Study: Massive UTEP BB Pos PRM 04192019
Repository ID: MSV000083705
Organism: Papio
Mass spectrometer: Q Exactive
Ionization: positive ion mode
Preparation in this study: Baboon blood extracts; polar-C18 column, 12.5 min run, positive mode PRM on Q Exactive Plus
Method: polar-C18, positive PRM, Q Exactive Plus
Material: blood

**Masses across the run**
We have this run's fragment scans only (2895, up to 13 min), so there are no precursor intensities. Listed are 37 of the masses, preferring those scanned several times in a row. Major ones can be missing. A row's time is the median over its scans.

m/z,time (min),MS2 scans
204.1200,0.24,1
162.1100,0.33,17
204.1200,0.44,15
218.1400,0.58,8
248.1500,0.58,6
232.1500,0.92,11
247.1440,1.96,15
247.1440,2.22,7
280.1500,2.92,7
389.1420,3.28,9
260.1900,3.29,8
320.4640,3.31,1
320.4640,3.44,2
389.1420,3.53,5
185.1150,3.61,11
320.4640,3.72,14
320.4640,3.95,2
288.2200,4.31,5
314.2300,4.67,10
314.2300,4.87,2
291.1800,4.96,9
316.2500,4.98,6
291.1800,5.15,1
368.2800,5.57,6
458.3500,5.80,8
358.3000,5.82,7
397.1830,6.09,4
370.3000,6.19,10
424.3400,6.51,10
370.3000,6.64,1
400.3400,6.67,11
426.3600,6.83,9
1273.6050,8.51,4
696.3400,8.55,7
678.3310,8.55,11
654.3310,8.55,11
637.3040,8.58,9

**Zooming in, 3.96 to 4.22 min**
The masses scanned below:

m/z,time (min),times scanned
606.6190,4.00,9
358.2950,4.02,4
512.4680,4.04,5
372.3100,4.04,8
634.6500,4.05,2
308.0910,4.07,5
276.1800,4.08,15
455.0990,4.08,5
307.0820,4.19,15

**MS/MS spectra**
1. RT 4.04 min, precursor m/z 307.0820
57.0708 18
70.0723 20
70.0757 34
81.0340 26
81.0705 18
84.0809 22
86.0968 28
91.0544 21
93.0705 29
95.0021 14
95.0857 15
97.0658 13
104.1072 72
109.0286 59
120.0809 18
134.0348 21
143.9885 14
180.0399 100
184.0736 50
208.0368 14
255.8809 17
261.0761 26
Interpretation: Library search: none. Formula: undetermined. Neutral losses: CH2O2 to 261.0761. Low-mass fragments fit 120.0809 C8H10N+, 104.1072 C5H14NO+, 95.0857 C7H11+, 93.0705 C7H9+, 91.0544 C7H7+, 86.0968 C5H12N+, 84.0809 C5H10N+, 81.0705 C6H9+, 57.0708 C4H9+.

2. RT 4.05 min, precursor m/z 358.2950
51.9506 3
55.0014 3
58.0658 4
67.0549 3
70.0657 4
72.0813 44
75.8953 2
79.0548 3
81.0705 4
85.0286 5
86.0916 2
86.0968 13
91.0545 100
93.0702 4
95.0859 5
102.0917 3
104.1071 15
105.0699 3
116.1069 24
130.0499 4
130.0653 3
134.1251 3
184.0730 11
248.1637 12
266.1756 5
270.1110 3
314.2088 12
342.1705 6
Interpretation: Best ion formula, uncertain: C20H40NO4+.
Assigned peaks: 58.0658 C3H8N+; 72.0813 C4H10N+; 85.0286 C4H5O2+; 86.0968 C5H12N+; 91.0545 C7H7+; 93.0702 C7H9+; 95.0859 C7H11+; 104.1071 C5H14NO+; 116.1069 C6H14NO+

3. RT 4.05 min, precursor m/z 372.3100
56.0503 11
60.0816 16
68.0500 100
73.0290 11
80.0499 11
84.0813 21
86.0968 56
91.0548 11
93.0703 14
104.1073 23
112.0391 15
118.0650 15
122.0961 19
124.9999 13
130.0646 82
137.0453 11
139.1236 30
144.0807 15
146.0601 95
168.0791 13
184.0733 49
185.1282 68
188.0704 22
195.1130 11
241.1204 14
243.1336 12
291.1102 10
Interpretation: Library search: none. Formula candidates: C21H42NO4+ 0.55. If C21H42NO4+: fragments: 93.0703 C7H9+, 91.0548 C7H7+, 73.0290 C3H5O2+.

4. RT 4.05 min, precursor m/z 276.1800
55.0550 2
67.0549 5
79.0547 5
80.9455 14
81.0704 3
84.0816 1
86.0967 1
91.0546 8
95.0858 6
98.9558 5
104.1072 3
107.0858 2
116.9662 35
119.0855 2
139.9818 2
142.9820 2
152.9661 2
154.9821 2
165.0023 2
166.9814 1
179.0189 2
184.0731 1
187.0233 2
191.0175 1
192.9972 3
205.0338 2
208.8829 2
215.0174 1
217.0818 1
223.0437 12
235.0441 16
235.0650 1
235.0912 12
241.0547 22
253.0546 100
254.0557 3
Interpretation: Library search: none. Formula: undetermined. Low-mass fragments fit 95.0858 C7H11+, 91.0546 C7H7+, 79.0547 C6H7+, 67.0549 C5H7+.

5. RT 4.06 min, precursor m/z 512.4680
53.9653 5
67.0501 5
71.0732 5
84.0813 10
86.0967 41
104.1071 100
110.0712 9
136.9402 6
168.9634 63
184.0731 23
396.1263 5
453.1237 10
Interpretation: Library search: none. Formula: undetermined. Low-mass fragments fit 104.1071 C5H14NO+, 86.0967 C5H12N+, 84.0813 C5H10N+.

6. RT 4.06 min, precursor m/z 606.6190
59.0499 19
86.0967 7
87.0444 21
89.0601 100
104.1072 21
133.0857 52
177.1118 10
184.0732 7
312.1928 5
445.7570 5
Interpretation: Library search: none. Formula: undetermined. Low-mass fragments fit 104.1072 C5H14NO+, 89.0601 C4H9O2+, 87.0444 C4H7O2+, 86.0967 C5H12N+, 59.0499 C3H7O+.

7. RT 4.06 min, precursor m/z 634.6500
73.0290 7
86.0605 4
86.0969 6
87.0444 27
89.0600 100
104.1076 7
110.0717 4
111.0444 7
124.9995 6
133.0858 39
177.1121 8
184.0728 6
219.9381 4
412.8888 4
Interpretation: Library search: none. Formula: undetermined. Low-mass fragments fit 104.1076 C5H14NO+, 89.0600 C4H9O2+, 87.0444 C4H7O2+, 86.0969 C5H12N+, 73.0290 C3H5O2+.

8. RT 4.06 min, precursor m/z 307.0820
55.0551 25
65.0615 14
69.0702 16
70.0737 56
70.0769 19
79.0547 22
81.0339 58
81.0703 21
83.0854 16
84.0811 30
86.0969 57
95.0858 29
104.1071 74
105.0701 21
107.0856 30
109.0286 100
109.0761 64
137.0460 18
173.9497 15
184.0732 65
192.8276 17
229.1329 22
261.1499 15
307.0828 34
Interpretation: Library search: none. Formula: undetermined. Low-mass fragments fit 107.0856 C8H11+, 105.0701 C8H9+, 104.1071 C5H14NO+, 95.0858 C7H11+, 86.0969 C5H12N+, 84.0811 C5H10N+, 83.0854 C6H11+, 81.0703 C6H9+, 79.0547 C6H7+, 69.0702 C5H9+, 55.0551 C4H7+.

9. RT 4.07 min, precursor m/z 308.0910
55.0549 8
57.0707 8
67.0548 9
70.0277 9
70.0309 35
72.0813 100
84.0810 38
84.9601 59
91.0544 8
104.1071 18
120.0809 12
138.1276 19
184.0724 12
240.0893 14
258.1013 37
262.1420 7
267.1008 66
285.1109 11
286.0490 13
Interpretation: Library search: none. Formula: undetermined. Low-mass fragments fit 120.0809 C8H10N+, 104.1071 C5H14NO+, 91.0544 C7H7+, 84.0810 C5H10N+, 72.0813 C4H10N+, 70.0277 C3H4NO+, 67.0548 C5H7+, 57.0707 C4H9+, 55.0549 C4H7+.

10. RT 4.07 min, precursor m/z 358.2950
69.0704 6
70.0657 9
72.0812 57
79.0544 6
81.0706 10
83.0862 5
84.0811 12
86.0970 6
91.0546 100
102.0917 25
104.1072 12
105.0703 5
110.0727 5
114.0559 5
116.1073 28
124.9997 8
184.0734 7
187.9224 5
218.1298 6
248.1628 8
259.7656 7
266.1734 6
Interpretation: Best ion formula, uncertain: C20H40NO4+.
Assigned peaks: 69.0704 C5H9+; 70.0657 C4H8N+; 72.0812 C4H10N+; 79.0544 C6H7+; 81.0706 C6H9+; 83.0862 C6H11+; 84.0811 C5H10N+; 86.0970 C5H12N+; 91.0546 C7H7+; 102.0917 C5H12NO+; 104.1072 C5H14NO+; 105.0703 C8H9+; 114.0559 C5H8NO2+; 116.1073 C6H14NO+

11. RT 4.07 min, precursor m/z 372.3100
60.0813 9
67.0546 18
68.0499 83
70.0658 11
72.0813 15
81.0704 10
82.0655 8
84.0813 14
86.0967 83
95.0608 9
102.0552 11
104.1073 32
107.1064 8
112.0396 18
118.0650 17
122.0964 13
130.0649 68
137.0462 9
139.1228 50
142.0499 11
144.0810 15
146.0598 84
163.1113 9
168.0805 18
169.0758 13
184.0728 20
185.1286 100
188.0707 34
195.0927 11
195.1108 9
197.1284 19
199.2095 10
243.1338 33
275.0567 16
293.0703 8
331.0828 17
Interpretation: Best ion formula, uncertain: C21H42NO4+. This scan alone may not settle the call.
Assigned peaks: 60.0813 C3H10N+; 67.0546 C5H7+; 68.0499 C4H6N+; 70.0658 C4H8N+; 72.0813 C4H10N+; 81.0704 C6H9+; 82.0655 C5H8N+; 84.0813 C5H10N+; 86.0967 C5H12N+; 102.0552 C4H8NO2+; 104.1073 C5H14NO+; 112.0396 C5H6NO2+; 118.0650 C8H8N+; 122.0964 C8H12N+; 130.0649 C9H8N+; 142.0499 C6H8NO3+; 144.0810 C10H10N+; 163.1113 C11H15O+

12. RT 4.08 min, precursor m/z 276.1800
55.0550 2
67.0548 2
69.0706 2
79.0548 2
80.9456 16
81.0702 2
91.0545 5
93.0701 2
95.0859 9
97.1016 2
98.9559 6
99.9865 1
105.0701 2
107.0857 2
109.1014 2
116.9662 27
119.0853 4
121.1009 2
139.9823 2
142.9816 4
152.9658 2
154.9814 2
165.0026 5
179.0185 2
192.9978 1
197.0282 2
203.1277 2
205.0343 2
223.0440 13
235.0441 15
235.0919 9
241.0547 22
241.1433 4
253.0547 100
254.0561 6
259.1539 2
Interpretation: Best ion formula, uncertain: C13H26NO5+. This spectrum alone may not be enough to confirm it. Some main peaks are unassigned, so the spectrum may be mixed.

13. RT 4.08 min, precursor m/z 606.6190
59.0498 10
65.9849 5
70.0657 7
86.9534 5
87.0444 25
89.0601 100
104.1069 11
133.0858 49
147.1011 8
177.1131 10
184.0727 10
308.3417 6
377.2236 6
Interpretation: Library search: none. Formula: undetermined. Low-mass fragments fit 104.1069 C5H14NO+, 89.0601 C4H9O2+, 87.0444 C4H7O2+, 70.0657 C4H8N+, 59.0498 C3H7O+.

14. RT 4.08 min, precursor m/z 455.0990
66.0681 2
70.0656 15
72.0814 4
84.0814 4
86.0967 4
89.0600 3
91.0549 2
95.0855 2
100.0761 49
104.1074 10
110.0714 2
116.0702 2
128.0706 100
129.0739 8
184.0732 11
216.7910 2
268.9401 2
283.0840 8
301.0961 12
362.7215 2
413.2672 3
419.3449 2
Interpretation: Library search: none. Formula: undetermined. Low-mass fragments fit 104.1074 C5H14NO+, 70.0656 C4H8N+.

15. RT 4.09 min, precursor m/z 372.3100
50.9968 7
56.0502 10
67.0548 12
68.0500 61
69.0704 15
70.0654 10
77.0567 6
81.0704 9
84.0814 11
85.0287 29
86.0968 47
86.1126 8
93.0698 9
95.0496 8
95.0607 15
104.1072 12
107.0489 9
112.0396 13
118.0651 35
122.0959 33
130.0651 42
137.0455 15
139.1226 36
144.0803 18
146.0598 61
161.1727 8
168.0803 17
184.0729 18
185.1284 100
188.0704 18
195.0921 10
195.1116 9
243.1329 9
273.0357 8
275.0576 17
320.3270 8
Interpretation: Best ion formula, uncertain: C21H42NO4+. This scan alone may not settle the call.
Assigned peaks: 56.0502 C3H6N+; 67.0548 C5H7+; 68.0500 C4H6N+; 69.0704 C5H9+; 70.0654 C4H8N+; 81.0704 C6H9+; 84.0814 C5H10N+; 85.0287 C4H5O2+; 86.0968 C5H12N+; 93.0698 C7H9+; 95.0496 C6H7O+; 104.1072 C5H14NO+; 107.0489 C7H7O+; 112.0396 C5H6NO2+; 118.0651 C8H8N+; 122.0959 C8H12N+; 130.0651 C9H8N+; 144.0803 C10H10N+

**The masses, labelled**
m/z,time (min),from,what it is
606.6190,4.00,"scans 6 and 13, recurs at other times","unknown (perhaps background, or a peak's tail)"
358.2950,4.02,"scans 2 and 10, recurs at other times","tentatively C20H40NO4+ (perhaps background, or a peak's tail)"
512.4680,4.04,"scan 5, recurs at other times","unknown (perhaps background, or a peak's tail)"
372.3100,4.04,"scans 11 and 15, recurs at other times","tentatively C21H42NO4+ (perhaps background, or a peak's tail)"
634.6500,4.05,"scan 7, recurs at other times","unknown (perhaps background, or a peak's tail)"
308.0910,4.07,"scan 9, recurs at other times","unknown (perhaps background, or a peak's tail)"
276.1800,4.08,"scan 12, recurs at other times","tentatively C13H26NO5+ (the spectrum may be mixed) (perhaps background, or a peak's tail)"
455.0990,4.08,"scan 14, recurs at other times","unknown (perhaps background, or a peak's tail)"
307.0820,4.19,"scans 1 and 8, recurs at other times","unknown (perhaps background, or a peak's tail)"